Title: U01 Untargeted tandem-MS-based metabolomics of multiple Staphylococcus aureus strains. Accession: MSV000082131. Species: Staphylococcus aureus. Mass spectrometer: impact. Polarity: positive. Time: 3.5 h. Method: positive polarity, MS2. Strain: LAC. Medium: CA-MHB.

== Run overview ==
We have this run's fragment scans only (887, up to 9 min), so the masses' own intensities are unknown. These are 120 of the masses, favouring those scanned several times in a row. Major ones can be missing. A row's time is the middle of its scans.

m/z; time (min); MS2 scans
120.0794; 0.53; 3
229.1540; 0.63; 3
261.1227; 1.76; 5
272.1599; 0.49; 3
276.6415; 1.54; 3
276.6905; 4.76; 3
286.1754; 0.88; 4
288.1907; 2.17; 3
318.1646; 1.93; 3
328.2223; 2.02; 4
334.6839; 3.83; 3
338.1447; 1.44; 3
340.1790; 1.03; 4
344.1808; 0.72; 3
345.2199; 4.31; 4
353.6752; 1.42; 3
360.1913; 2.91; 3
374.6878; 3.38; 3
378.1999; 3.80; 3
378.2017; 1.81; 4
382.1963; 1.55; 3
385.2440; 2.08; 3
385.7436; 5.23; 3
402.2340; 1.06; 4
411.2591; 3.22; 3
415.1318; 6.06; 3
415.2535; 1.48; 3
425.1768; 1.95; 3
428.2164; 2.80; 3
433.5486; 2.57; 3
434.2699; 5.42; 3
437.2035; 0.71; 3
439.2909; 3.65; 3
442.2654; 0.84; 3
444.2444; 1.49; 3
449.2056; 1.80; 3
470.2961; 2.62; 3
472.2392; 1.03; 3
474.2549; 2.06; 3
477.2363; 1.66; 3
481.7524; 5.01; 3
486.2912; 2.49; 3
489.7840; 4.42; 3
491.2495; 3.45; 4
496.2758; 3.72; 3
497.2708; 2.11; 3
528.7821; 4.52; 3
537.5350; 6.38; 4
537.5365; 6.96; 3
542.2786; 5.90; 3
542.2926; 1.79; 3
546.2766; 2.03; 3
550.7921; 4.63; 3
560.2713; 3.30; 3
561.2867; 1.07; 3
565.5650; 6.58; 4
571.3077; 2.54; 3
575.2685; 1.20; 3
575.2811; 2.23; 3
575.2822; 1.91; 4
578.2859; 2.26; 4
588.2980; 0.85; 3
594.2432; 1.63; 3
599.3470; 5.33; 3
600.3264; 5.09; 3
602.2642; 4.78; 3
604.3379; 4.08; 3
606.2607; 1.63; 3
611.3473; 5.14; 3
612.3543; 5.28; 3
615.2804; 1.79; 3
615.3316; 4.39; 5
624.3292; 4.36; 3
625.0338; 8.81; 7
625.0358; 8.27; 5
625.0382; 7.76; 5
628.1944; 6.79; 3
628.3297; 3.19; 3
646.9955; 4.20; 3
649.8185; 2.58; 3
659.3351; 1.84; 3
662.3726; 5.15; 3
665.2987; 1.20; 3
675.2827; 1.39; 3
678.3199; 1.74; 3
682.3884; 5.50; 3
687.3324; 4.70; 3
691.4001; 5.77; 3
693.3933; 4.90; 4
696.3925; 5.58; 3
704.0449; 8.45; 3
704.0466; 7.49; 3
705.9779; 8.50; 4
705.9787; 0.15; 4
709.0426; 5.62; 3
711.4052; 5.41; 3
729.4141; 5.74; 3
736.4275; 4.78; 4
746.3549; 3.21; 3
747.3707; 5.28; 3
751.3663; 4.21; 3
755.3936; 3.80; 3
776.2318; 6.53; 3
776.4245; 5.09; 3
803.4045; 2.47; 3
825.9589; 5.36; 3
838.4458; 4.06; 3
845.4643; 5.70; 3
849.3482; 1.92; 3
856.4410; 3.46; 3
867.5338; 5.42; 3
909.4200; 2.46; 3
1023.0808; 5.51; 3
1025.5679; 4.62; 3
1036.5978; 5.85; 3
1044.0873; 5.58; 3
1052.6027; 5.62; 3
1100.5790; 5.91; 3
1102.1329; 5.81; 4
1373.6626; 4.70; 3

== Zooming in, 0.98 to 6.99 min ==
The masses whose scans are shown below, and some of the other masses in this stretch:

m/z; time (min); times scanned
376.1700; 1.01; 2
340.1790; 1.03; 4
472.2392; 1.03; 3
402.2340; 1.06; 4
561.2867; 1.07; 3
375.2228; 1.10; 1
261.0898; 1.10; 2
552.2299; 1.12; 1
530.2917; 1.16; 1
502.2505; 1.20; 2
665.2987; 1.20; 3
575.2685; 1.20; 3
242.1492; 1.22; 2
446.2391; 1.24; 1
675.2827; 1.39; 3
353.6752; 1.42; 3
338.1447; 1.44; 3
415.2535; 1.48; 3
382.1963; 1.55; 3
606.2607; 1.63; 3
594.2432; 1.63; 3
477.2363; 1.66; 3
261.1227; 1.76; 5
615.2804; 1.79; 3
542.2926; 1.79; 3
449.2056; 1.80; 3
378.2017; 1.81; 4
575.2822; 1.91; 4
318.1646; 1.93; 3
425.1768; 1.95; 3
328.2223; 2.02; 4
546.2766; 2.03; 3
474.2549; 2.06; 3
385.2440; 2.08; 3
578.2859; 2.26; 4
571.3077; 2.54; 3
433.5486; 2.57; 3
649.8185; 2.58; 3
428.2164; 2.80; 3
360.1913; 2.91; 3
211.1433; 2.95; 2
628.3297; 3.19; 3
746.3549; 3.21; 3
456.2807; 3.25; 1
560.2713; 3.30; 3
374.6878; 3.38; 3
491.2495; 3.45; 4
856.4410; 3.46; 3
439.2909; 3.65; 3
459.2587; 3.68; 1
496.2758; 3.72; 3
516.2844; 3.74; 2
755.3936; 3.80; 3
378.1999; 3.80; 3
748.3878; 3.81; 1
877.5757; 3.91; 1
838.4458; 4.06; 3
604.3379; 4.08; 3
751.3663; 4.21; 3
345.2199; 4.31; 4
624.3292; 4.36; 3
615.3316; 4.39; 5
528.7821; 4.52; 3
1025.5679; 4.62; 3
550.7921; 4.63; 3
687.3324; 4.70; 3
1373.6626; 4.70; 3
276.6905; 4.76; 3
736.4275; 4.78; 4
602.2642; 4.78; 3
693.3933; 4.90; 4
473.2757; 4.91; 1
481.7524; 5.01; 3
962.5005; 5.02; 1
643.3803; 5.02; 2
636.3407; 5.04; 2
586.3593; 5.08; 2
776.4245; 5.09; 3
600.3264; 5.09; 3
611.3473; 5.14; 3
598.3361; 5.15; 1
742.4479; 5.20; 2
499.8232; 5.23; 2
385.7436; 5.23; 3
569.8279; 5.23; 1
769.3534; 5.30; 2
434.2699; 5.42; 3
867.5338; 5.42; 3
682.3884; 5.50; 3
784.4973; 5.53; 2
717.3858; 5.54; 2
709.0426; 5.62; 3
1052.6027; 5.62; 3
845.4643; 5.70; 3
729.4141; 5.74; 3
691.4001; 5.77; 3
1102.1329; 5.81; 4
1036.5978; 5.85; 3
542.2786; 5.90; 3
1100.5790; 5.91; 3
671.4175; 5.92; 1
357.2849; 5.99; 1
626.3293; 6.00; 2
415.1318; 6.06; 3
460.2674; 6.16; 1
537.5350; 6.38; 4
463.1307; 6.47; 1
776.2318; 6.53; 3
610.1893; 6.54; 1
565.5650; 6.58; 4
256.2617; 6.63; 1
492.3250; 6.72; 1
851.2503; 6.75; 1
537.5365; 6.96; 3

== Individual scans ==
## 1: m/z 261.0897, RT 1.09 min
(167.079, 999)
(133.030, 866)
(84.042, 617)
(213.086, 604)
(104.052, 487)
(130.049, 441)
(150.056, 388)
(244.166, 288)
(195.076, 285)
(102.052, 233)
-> C10H17N2O4S+; most likely C10H16N2O4S as [M+H]+. No structure assigned.
Possible structures for C10H16N2O4S [M+H]+ (probability): PyroGlu-Met, CSCCC(NC(=O)C1CCC(=O)N1)C(=O)O, p=37% | none of these, p=63%
Peak formulas, by exact mass: 104.052: C4H10NS+ | 130.049: C5H8NO3+ | 133.030: C5H9O2S+ | 195.076: C9H11N2O3+ | 213.086: C9H13N2O4+ loss of CH4S

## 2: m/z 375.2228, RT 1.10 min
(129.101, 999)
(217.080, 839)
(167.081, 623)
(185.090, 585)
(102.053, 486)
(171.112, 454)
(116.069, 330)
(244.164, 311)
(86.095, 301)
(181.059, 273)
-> C16H31N4O6+; most likely C16H30N4O6 as [M+H]+. No structure assigned.
Peak formulas, by exact mass: 86.095: C5H12N+ | 102.053: C4H8NO2+ | 116.069: C5H10NO2+ | 129.101: C6H13N2O+ | 167.081: C8H11N2O2+ | 171.112: C8H15N2O2+ | 181.059: C8H9N2O3+ | 185.090: C8H13N2O3+ | 217.080: C8H13N2O5+ | 244.164: C11H22N3O3+

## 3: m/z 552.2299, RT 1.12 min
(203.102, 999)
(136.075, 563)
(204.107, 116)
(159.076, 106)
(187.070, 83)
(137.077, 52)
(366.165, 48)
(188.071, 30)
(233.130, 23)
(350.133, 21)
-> Tentatively CC(NC(=O)C(N)CC(=O)O)C(=O)NC(Cc1ccc(O)cc1)C(=O)N1CCCC1C(=O)NC(CO)C(=O)O or a related isomer (C24H33N5O10, [M+H]+).
Peak formulas, by exact mass: 136.075: C8H10NO+ | 159.076: C6H11N2O3+ | 187.070: C7H11N2O4+ | 203.102: C8H15N2O4+ | 366.165: C17H24N3O6+

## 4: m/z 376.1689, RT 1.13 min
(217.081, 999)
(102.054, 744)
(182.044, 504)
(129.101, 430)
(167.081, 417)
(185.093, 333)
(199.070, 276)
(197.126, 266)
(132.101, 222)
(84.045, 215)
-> Tentatively Asp-Ile-Glu, CCC(C)C(NC(=O)C(N)CC(=O)O)C(=O)NC(CCC(=O)O)C(=O)O or a related isomer (C15H25N3O8, [M+H]+).
Peak formulas, by exact mass: 84.045: C4H6NO+ | 102.054: C4H8NO2+ | 129.101: C6H13N2O+ | 132.101: C6H14NO2+ | 167.081: C8H11N2O2+ | 182.044: C8H8NO4+ | 197.126: C10H17N2O2+ | 199.070: C8H11N2O4+ | 217.081: C8H13N2O5+

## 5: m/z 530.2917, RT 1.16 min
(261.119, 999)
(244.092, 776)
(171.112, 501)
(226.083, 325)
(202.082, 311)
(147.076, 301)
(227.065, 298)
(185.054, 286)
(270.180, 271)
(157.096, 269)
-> Tentatively CCC(C)C(N)C(=O)NCC(=O)NC(C(=O)NC(CC(N)=O)C(=O)NC(CCC(N)=O)C(=O)O)C(C)C or a related isomer (C22H39N7O8, [M+H]+).
Possible structures for C22H39N7O8 [M+H]+ (probability): CCC(C)C(N)C(=O)NCC(=O)NC(C(=O)NC(CC(N)=O)C(=O)NC(CCC(N)=O)C(=O)O)C(C)C, p=14% | CC(C)CC(N)C(=O)NCC(=O)NC(C(=O)NC(CC(N)=O)C(=O)NC(CCC(N)=O)C(=O)O)C(C)C (in silico), p=3% | none of these, p=83%
Peak formulas, by exact mass: 147.076: C5H11N2O3+ | 157.096: C7H13N2O2+ | 171.112: C8H15N2O2+ | 185.054: C7H9N2O4+ | 261.119: C9H17N4O5+ | 270.180: C13H24N3O3+

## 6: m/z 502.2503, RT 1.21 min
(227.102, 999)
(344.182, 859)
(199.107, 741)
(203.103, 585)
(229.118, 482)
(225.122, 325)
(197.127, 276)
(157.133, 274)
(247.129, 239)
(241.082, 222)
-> C21H36N5O9+; most likely C21H35N5O9 as [M+H]+. No structure assigned. This scan alone may not settle the call.
Peak formulas, by exact mass: 157.133: C8H17N2O+ | 197.127: C10H17N2O2+ | 199.107: C9H15N2O3+ | 203.103: C8H15N2O4+ | 225.122: C11H17N2O3+ | 227.102: C10H15N2O4+ | 229.118: C10H17N2O4+ | 241.082: C10H13N2O5+ | 247.129: C10H19N2O5+

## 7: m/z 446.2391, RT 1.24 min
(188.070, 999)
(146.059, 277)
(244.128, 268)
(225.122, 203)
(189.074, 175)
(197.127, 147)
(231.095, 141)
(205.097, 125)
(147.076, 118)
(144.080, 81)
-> C22H32N5O5+; most likely C22H31N5O5 as [M+H]+. No structure assigned. This scan alone may not settle the call.
Possible structures for C22H31N5O5 [M+H]+ (probability): CC(C)CC(NC(=O)C(N)CCC(N)=O)C(=O)NC(Cc1c[nH]c2ccccc12)C(=O)O, p=23% | CCC(C)C(NC(=O)C(N)CCC(N)=O)C(=O)NC(Cc1c[nH]c2ccccc12)C(=O)O, p=5% | CC(C)CC(N)C(=O)NC(CCC(N)=O)C(=O)NC(Cc1c[nH]c2ccccc12)C(=O)O, p=5% | none of these, p=67%
Peak formulas, by exact mass: 144.080: C10H10N+ | 146.059: C9H8NO+ | 147.076: C5H11N2O3+ | 188.070: C11H10NO2+ | 197.127: C10H17N2O2+ | 205.097: C11H13N2O2+ | 225.122: C11H17N2O3+ | 231.095: C9H15N2O5+ | 244.128: C10H18N3O4+

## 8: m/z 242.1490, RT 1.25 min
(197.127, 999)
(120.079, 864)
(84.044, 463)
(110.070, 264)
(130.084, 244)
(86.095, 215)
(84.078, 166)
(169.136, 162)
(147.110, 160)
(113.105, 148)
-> Tentatively CC(C)CC1NC(=O)C(CCC(N)=O)NC1=O or a related isomer (C11H19N3O3, [M+H]+). Class: Carboxylic acids and derivatives.
Possible structures for C11H19N3O3 [M+H]+ (probability): CC(C)CC1NC(=O)C(CCC(N)=O)NC1=O, p=37% | 3-(5-butan-2-yl-3,6-dioxopiperazin-2-yl)propanamide, CCC(C)C1NC(=O)C(CCC(N)=O)NC1=O (in silico), p=3% | none of these, p=60%
Peak formulas, by exact mass: 84.044: C4H6NO+ | 86.095: C5H12N+ | 110.070: C5H8N3+ | 120.079: C8H10N+ | 130.084: C6H12NO2+ | 197.127: C10H17N2O2+ loss of CH3NO

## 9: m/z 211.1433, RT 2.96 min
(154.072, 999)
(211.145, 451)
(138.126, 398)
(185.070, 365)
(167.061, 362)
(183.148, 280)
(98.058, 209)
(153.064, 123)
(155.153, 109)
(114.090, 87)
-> C11H19N2O2+; most likely C11H18N2O2 as [M+H]+. No structure assigned.
Possible structures for C11H18N2O2 [M+H]+ (probability): Cyclo(proline-leucine), CC(C)CC1NC(=O)C2CCCN2C1=O, p=44% | CC(C)(C)C1C(=O)NC2CCCN2C1=O, p=5% | none of these, p=51%
Peak formulas, by exact mass: 98.058: C5H8NO+ | 114.090: C6H12NO+ loss of C5H7NO | 138.126: C9H16N+ loss of C2H3NO2 | 153.064: C7H9N2O2+ loss of C4H10 | 155.153: C9H19N2+ loss of C2O2 | 183.148: C10H19N2O+ loss of CO | 211.145: C11H19N2O2+ (precursor)

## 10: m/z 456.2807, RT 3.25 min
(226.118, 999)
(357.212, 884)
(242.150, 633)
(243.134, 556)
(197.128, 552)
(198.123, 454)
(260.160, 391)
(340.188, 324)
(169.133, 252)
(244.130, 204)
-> C21H38N5O6+; most likely C21H37N5O6 as [M+H]+. No structure assigned.
Possible structures for C21H37N5O6 [M+H]+ (probability): CC(C)CC(NC(=O)C(CCC(N)=O)NC(=O)C1CCCN1C(=O)C(N)C(C)C)C(=O)O (in silico), p=15% | CCC(C)C(NC(=O)C(CCC(N)=O)NC(=O)C1CCCN1C(=O)C(N)C(C)C)C(=O)O (in silico), p=5% | none of these, p=80%
Peak formulas, by exact mass: 169.133: C9H17N2O+ | 197.128: C10H17N2O2+ | 198.123: C9H16N3O2+ | 226.118: C10H16N3O3+ | 243.134: C11H19N2O4+ | 260.160: C11H22N3O4+ | 357.212: C16H29N4O5+ loss of C5H9NO

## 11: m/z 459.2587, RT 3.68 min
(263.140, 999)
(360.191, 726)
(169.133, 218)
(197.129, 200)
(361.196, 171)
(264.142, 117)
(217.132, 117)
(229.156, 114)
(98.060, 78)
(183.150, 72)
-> C24H35N4O5+; most likely C24H34N4O5 as [M+H]+. No structure assigned.
Possible structures for C24H34N4O5 [M+H]+ (probability): CC(C)C(N)C(=O)N1CCCC1C(=O)N1CCCC1C(=O)NC(Cc1ccccc1)C(=O)O (in silico), p=23% | none of these, p=77%
Peak formulas, by exact mass: 98.060: C5H8NO+ | 169.133: C9H17N2O+ | 217.132: C13H17N2O+ | 360.191: C19H26N3O4+ loss of C5H9NO

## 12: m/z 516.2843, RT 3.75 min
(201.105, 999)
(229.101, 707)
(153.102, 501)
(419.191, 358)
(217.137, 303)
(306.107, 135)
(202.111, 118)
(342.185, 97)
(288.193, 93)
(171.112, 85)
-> C23H42N5O6S+; most likely C23H41N5O6S as [M+H]+. No structure assigned. Class: Polypeptides.
Peak formulas, by exact mass: 153.102: C8H13N2O+ | 171.112: C8H15N2O2+ | 201.105: C9H17N2OS+ | 217.137: C10H21N2OS+ | 419.191: C17H31N4O6S+ loss of C6H11N

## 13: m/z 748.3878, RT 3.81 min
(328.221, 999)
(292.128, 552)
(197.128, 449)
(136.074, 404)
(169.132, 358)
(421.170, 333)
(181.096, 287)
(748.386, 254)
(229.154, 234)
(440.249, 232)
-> C35H54N7O11+; most likely C35H53N7O11 as [M+H]+. No structure assigned.
Possible structures for C35H53N7O11 [M+H]+ (probability): CC(C)CC(NC(=O)C(NC(=O)C1CCCN1C(=O)C(CCC(=O)O)NC(=O)C(CCC(N)=O)NC(=O)C(N)Cc1ccc(O)cc1)C(C)C)C(=O)O, p=51% | none of these, p=49%
Peak formulas, by exact mass: 136.074: C8H10NO+ | 169.132: C9H17N2O+ | 181.096: C9H13N2O2+ | 197.128: C10H17N2O2+ | 229.154: C11H21N2O3+ | 748.386: C35H54N7O11+ (precursor)

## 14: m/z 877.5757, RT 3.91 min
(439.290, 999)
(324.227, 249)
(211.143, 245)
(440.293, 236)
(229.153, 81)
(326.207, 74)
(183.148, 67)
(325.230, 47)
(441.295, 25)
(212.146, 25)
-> Ion formula C44H77N8O10+; adduct and structure open.
Peak formulas, by exact mass: 183.148: C10H19N2O+ | 211.143: C11H19N2O2+ | 229.153: C11H21N2O3+ | 324.227: C17H30N3O3+

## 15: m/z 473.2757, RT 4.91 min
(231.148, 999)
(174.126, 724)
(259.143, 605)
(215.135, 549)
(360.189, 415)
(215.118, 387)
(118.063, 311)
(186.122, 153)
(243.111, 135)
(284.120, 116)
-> Ion formula probably C25H37N4O5+.
Peak formulas, by exact mass: 174.126: C12H16N+ | 186.122: C8H16N3O2+ | 215.118: C13H15N2O+ | 231.148: C14H19N2O+ | 243.111: C14H15N2O2+ | 259.143: C15H19N2O2+ | 284.120: C12H18N3O5+ | 360.189: C19H26N3O4+

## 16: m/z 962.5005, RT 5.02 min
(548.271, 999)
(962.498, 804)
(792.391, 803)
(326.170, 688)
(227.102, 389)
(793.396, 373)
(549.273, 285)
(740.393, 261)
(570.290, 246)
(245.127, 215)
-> C48H68N9O12+; most likely C48H67N9O12 as [M+H]+. No structure assigned. Class: Carboxylic acids and derivatives.
Possible structures for C48H67N9O12 [M+H]+ (probability): CC(NC(=O)C(N)C(C)C)C(=O)N1CCCC1C(=O)NC(Cc1ccccc1)C(=O)N1CCCC1C(=O)NC(CCC(=O)O)C(=O)NC(C(=O)NC(Cc1ccccc1)C(=O)NCC(=O)O)C(C)C (in silico), p=14% | none of these, p=86%

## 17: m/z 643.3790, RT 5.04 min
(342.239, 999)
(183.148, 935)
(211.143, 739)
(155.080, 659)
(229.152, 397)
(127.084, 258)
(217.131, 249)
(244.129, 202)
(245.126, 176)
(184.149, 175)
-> C33H51N6O7+; most likely C33H50N6O7 as [M+H]+. No structure assigned.
Possible structures for C33H50N6O7 [M+H]+ (probability): CCC(C)C(NC(=O)C(NC(=O)C1CCCN1C(=O)C(Cc1ccccc1)NC(=O)C1CCCN1C(=O)CN)C(C)CC)C(=O)O, p=9% | CCC(C)C(NC(=O)C1CCCN1C(=O)C(Cc1ccccc1)NC(=O)C1CCCN1C(=O)CN)C(=O)NC(CC(C)C)C(=O)O, p=3% | none of these, p=88%
Peak formulas, by exact mass: 155.080: C7H11N2O2+ | 183.148: C10H19N2O+ | 211.143: C11H19N2O2+ | 217.131: C13H17N2O+

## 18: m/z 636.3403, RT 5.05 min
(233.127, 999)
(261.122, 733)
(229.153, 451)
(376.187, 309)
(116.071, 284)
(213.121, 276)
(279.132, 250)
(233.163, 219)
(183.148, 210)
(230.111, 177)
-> Ion formula probably C34H46N5O7+.
Possible structures for C34H45N5O7 [M+H]+ (probability): CCC(C)C(NC(=O)C1CCCN1C(=O)C(N)Cc1ccc(O)cc1)C(=O)N1CCCC1C(=O)NC(Cc1ccccc1)C(=O)O, p=32% | CCC(C)C(NC(=O)C1CCCN1C(=O)C(Cc1ccccc1)NC(=O)C1CCCN1C(=O)C(N)Cc1ccc(O)cc1)C(=O)O, p=13% | none of these, p=55%
Peak formulas, by exact mass: 116.071: C5H10NO2+ | 183.148: C10H19N2O+ | 213.121: C10H17N2O3+ | 229.153: C11H21N2O3+ | 230.111: C9H16N3O4+ | 233.127: C13H17N2O2+ | 233.163: C14H21N2O+ | 261.122: C14H17N2O3+ | 279.132: C14H19N2O4+

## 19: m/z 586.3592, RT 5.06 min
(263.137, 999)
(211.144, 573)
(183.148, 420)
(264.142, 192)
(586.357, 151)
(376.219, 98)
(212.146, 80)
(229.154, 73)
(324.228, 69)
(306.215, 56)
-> C31H48N5O6+; most likely C31H47N5O6 as [M+H]+. No structure assigned.
Possible structures for C31H47N5O6 [M+H]+ (probability): CC(C)CC(N)C(=O)N1CCCC1C(=O)NC(CC(C)C)C(=O)N1CCCC1C(=O)NC(Cc1ccccc1)C(=O)O, p=10% | CCC(C)C(NC(=O)C1CCCN1C(=O)C(N)CC(C)C)C(=O)N1CCCC1C(=O)NC(Cc1ccccc1)C(=O)O (in silico), p=3% | none of these, p=87%
Peak formulas, by exact mass: 183.148: C10H19N2O+ | 211.144: C11H19N2O2+ | 229.154: C11H21N2O3+ | 263.137: C14H19N2O3+ | 586.357: C31H48N5O6+ (precursor)

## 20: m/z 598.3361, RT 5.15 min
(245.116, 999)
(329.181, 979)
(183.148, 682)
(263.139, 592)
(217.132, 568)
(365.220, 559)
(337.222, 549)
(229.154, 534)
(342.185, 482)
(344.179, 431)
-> Unassigned.

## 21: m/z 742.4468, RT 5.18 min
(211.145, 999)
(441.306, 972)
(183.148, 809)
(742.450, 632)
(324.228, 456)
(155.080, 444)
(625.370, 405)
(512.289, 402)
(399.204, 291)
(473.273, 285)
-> Tentatively CCC(C)C(NC(=O)C(NC(=O)C1CCCN1C(=O)C(Cc1ccccc1)NC(=O)C1CCCN1C(=O)CN)C(C)CC)C(=O)NC(C(=O)O)C(C)C or a related isomer (C38H59N7O8, [M+H]+). Class: Polypeptides.
Possible structures for C38H59N7O8 [M+H]+ (probability): CCC(C)C(NC(=O)C(NC(=O)C1CCCN1C(=O)C(Cc1ccccc1)NC(=O)C1CCCN1C(=O)CN)C(C)CC)C(=O)NC(C(=O)O)C(C)C, p=42% | CCC(C)C(NC(=O)C1CCCN1C(=O)C(Cc1ccccc1)NC(=O)C1CCCN1C(=O)CN)C(=O)NC(CC(C)C)C(=O)NC(C(=O)O)C(C)C, p=12% | none of these, p=46%
Peak formulas, by exact mass: 155.080: C7H11N2O2+ | 183.148: C10H19N2O+ | 211.145: C16H19+ | 742.450: C38H60N7O8+ (precursor)

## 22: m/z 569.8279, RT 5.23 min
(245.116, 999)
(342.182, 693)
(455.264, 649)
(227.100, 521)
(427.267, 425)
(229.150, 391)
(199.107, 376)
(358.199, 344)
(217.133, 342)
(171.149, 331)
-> By mass alone: 171.149 C9H19N2O+.

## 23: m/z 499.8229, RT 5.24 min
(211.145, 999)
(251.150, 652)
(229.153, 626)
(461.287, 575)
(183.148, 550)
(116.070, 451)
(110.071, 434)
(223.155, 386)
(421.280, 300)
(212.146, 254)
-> By mass alone: 116.070 C5H10NO2+.

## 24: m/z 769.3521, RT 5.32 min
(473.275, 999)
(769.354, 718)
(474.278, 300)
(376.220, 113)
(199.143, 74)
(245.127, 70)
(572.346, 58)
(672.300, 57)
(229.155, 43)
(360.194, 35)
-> C39H50N6NaO9+; most likely C39H50N6O9 as [M+Na]+. No structure assigned. Another ion of the same compound would help confirm this.
Peak formulas, by exact mass: 199.143: C10H19N2O2+ | 769.354: C39H50N6NaO9+ (precursor)

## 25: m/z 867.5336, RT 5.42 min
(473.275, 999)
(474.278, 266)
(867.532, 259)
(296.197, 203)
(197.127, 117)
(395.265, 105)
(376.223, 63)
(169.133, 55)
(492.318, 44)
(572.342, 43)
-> C45H71N8O9+; most likely C45H70N8O9 as [M+H]+. No structure assigned.
Peak formulas, by exact mass: 169.133: C9H17N2O+ | 197.127: C10H17N2O2+ | 296.197: C15H26N3O3+ | 867.532: C45H71N8O9+ (precursor)

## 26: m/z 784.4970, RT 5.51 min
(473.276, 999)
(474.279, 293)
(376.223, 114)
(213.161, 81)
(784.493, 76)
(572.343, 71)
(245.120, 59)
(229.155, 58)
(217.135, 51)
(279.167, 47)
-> C41H66N7O8+; most likely C41H65N7O8 as [M+H]+. No structure assigned.
Peak formulas, by exact mass: 213.161: C16H21+ | 229.155: C11H21N2O3+ | 572.343: C30H46N5O6+ | 784.493: C41H66N7O8+ (precursor)

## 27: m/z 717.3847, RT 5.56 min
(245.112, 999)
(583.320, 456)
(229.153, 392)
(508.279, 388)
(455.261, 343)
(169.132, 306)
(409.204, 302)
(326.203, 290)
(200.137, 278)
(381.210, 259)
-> No confident match or formula.

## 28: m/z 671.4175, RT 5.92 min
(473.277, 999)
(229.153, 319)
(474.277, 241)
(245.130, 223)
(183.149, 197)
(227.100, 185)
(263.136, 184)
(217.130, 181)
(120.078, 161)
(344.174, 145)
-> Unassigned.

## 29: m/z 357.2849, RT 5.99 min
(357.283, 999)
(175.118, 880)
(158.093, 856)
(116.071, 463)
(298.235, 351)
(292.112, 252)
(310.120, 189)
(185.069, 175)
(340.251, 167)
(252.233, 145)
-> Tentatively Arg-C12:0, CCCCCCCCCCCC(=O)NC(CCCNC(=N)N)C(=O)O or a related isomer (C18H36N4O3, [M+H]+).
Peak formulas, by exact mass: 116.071: C5H10NO2+ | 158.093: C6H12N3O2+ | 175.118: C6H15N4O2+ | 298.235: C17H32NO3+ loss of CH5N3 | 357.283: C18H37N4O3+ (precursor)

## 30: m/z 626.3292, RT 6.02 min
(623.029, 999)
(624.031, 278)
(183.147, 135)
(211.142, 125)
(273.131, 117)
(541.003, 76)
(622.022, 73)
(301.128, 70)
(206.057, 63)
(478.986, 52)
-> C31H44N7O7+; most likely C31H43N7O7 as [M+H]+. No structure assigned. Some main peaks are unassigned, so the spectrum may be mixed.

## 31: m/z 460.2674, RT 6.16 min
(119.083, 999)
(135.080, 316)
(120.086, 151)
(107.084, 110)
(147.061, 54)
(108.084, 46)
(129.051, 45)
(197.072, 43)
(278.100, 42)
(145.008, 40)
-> Ion formula C26H38NO6+; adduct and structure open. This scan alone may not settle the call. Some main peaks are unassigned, so the spectrum may be mixed.

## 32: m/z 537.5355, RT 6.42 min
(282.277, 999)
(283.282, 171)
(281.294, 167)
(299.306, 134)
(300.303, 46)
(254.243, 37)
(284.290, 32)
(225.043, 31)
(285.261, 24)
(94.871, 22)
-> Tentatively N-[2-(hexadecanoylamino)ethyl]hexadecanamide, CCCCCCCCCCCCCCCC(=O)NCCNC(=O)CCCCCCCCCCCCCCC or a related isomer (C34H68N2O2, [M+H]+).
Peak formulas, by exact mass: 281.294: C18H37N2+ | 282.277: C18H36NO+ | 299.306: C18H39N2O+

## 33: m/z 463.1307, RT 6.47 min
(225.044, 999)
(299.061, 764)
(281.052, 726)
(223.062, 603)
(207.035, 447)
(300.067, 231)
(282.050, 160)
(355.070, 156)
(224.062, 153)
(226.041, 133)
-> Unknown.

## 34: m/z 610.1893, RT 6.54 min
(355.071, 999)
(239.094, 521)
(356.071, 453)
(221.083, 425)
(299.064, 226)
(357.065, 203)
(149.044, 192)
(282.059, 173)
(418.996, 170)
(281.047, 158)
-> Reads as siloxane background ion.

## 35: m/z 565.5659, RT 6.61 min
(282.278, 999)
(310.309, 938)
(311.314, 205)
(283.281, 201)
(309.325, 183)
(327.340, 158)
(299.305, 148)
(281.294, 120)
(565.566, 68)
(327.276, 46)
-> Likely N-[2-(hexadecanoylamino)ethyl]octadecanamide, CCCCCCCCCCCCCCCCCC(=O)NCCNC(=O)CCCCCCCCCCCCCCC or a close isomer (C36H72N2O2, [M+H]+).
Peak formulas, by exact mass: 281.294: C18H37N2+ | 282.278: C18H36NO+ | 299.305: C18H39N2O+ | 309.325: C20H41N2+ | 310.309: C20H40NO+ | 565.566: C36H73N2O2+ (precursor)

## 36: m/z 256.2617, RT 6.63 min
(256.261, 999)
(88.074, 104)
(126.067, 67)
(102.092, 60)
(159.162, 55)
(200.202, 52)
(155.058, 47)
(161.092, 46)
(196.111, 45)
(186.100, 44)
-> Ion formula probably C16H34NO+.

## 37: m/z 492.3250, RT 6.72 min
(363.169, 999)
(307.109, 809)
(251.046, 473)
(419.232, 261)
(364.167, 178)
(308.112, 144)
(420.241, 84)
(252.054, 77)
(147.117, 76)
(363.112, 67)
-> [M+NH4]+ of C28H43O4P; best candidate, uncertain: bis(2,4-ditert-butylphenyl) hydrogen phosphate, CC(C)(C)c1ccc(OP(=O)(O)Oc2ccc(C(C)(C)C)cc2C(C)(C)C)c(C(C)(C)C)c1. Class: Organic phosphoric acids and derivatives.
Possible structures for C28H43O4P [M+NH4]+ (probability): bis(2,4-ditert-butylphenyl) hydrogen phosphate, CC(C)(C)c1ccc(OP(=O)(O)Oc2ccc(C(C)(C)C)cc2C(C)(C)C)c(C(C)(C)C)c1, p=61% | bis(2,6-ditert-butylphenyl) hydrogen phosphate, CC(C)(C)c1cccc(C(C)(C)C)c1OP(=O)(O)Oc1c(C(C)(C)C)cccc1C(C)(C)C, p=4% | bis(3,5-ditert-butylphenyl) hydrogen phosphate, CC(C)(C)c1cc(OP(=O)(O)Oc2cc(C(C)(C)C)cc(C(C)(C)C)c2)cc(C(C)(C)C)c1, p=3% | none of these, p=32%
Peak formulas, by exact mass: 147.117: C11H15+ | 307.109: C16H20O4P+ | 363.169: C20H28O4P+ | 364.167: C19H27NO4P+ | 419.232: C24H36O4P+ loss of C4H11N

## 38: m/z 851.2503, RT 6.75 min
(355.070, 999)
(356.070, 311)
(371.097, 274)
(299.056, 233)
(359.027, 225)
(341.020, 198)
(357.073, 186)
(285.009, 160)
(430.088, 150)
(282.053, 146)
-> Reads as siloxane background ion.

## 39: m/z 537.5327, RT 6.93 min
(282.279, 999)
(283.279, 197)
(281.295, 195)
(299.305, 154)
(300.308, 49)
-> Tentatively N-[2-(hexadecanoylamino)ethyl]hexadecanamide, CCCCCCCCCCCCCCCC(=O)NCCNC(=O)CCCCCCCCCCCCCCC or a related isomer (C34H68N2O2, [M+H]+).
Peak formulas, by exact mass: 281.295: C18H37N2+ | 282.279: C18H36NO+ | 299.305: C18H39N2O+

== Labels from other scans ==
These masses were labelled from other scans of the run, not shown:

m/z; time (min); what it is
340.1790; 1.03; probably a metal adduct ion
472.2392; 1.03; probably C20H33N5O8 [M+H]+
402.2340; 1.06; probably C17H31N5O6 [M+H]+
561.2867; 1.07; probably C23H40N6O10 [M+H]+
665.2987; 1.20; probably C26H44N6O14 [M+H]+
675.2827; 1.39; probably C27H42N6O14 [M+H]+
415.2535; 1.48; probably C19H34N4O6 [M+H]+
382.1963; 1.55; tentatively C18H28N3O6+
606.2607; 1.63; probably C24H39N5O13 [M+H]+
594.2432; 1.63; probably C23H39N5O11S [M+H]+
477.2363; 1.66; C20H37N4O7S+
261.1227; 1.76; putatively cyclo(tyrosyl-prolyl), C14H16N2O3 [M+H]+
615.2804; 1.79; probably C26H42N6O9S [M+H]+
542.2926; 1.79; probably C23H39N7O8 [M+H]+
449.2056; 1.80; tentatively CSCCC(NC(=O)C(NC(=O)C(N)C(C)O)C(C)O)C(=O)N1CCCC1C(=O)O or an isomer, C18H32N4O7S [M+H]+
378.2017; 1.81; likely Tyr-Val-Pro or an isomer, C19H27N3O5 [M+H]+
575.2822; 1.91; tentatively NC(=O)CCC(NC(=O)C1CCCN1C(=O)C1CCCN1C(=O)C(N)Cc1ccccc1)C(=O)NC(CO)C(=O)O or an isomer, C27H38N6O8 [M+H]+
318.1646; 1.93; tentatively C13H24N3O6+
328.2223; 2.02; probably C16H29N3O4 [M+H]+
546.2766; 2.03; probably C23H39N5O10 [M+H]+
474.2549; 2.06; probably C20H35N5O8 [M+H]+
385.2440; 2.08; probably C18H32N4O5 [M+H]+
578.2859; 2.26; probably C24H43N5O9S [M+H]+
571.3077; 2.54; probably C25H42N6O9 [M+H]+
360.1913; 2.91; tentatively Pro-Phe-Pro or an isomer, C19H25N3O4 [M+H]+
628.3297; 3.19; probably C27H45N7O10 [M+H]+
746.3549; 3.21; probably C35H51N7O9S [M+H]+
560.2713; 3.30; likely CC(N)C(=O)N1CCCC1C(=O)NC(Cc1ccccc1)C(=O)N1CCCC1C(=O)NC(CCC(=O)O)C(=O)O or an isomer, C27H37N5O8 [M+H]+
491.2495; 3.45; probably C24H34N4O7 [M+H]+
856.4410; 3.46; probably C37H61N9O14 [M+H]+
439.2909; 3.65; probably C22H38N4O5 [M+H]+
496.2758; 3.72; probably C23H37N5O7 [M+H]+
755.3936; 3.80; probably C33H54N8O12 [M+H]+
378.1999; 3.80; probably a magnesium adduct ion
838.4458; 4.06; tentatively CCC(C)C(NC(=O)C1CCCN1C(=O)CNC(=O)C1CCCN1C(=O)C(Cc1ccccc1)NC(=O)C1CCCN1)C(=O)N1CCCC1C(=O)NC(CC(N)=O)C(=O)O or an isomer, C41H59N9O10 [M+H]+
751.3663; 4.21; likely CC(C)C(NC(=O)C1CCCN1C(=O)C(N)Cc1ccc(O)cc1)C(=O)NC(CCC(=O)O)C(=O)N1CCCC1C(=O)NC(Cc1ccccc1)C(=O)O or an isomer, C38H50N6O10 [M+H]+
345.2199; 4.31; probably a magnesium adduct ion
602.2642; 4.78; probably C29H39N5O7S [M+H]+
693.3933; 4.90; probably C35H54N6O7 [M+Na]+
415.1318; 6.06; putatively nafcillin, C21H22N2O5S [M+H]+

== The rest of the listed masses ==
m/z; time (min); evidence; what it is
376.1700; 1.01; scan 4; tentatively Asp-Ile-Glu or an isomer, C15H25N3O8 [M+H]+
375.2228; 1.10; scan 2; probably C16H30N4O6 [M+H]+
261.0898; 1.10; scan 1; probably C10H16N2O4S [M+H]+
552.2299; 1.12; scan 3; tentatively CC(NC(=O)C(N)CC(=O)O)C(=O)NC(Cc1ccc(O)cc1)C(=O)N1CCCC1C(=O)NC(CO)C(=O)O or an isomer, C24H33N5O10 [M+H]+
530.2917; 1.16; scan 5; tentatively CCC(C)C(N)C(=O)NCC(=O)NC(C(=O)NC(CC(N)=O)C(=O)NC(CCC(N)=O)C(=O)O)C(C)C or an isomer, C22H39N7O8 [M+H]+
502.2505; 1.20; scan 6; probably C21H35N5O9 [M+H]+
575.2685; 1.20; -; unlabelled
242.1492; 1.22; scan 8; tentatively CC(C)CC1NC(=O)C(CCC(N)=O)NC1=O or an isomer, C11H19N3O3 [M+H]+
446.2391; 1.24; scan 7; probably C22H31N5O5 [M+H]+
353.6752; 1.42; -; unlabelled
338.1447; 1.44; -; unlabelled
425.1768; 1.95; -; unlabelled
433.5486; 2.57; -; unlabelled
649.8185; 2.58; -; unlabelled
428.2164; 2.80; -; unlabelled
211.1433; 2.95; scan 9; probably C11H18N2O2 [M+H]+
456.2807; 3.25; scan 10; probably C21H37N5O6 [M+H]+
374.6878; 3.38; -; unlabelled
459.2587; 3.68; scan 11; probably C24H34N4O5 [M+H]+
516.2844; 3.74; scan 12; probably C23H41N5O6S [M+H]+
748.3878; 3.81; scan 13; probably C35H53N7O11 [M+H]+
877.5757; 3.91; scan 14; C44H77N8O10+
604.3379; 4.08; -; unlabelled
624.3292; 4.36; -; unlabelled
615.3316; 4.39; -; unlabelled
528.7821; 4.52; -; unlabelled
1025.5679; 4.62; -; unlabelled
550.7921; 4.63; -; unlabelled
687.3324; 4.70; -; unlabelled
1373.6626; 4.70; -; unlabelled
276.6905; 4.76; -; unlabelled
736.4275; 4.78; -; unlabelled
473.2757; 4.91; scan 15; tentatively C25H37N4O5+
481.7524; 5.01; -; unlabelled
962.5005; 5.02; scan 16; probably C48H67N9O12 [M+H]+
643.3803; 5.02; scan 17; probably C33H50N6O7 [M+H]+
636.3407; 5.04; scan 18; tentatively C34H46N5O7+
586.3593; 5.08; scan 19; probably C31H47N5O6 [M+H]+
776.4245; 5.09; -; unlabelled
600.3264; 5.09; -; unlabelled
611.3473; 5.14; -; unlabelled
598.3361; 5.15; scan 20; unlabelled
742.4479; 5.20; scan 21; tentatively CCC(C)C(NC(=O)C(NC(=O)C1CCCN1C(=O)C(Cc1ccccc1)NC(=O)C1CCCN1C(=O)CN)C(C)CC)C(=O)NC(C(=O)O)C(C)C or an isomer, C38H59N7O8 [M+H]+
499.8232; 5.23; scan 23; unlabelled
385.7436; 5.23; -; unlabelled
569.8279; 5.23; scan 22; unlabelled
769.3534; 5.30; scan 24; probably C39H50N6O9 [M+Na]+
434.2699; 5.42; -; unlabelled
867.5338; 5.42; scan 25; probably C45H70N8O9 [M+H]+
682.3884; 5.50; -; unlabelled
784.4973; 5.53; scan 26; probably C41H65N7O8 [M+H]+
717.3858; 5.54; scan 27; unlabelled
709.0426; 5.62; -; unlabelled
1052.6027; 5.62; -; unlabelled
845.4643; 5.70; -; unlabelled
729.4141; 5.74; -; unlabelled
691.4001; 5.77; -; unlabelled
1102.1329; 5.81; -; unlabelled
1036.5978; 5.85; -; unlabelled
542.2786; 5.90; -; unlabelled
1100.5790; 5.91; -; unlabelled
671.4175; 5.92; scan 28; unlabelled
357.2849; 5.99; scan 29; tentatively Arg-C12:0 or an isomer, C18H36N4O3 [M+H]+
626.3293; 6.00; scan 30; probably C31H43N7O7 [M+H]+ (the spectrum may be mixed)
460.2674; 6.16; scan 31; probably C26H38NO6+ (the spectrum may be mixed)
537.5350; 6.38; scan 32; tentatively N-[2-(hexadecanoylamino)ethyl]hexadecanamide or an isomer, C34H68N2O2 [M+H]+, usually a lab contaminant
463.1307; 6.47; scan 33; unlabelled
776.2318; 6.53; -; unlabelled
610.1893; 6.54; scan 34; probably a siloxane background ion
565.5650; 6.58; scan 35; likely N-[2-(hexadecanoylamino)ethyl]octadecanamide or an isomer, C36H72N2O2 [M+H]+, usually a lab contaminant
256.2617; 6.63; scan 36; tentatively C16H34NO+
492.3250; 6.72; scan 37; tentatively bis(2,4-ditert-butylphenyl) hydrogen phosphate, C28H43O4P [M+NH4]+, usually a lab contaminant
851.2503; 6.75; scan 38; probably a siloxane background ion
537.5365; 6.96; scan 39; tentatively N-[2-(hexadecanoylamino)ethyl]hexadecanamide or an isomer, C34H68N2O2 [M+H]+, usually a lab contaminant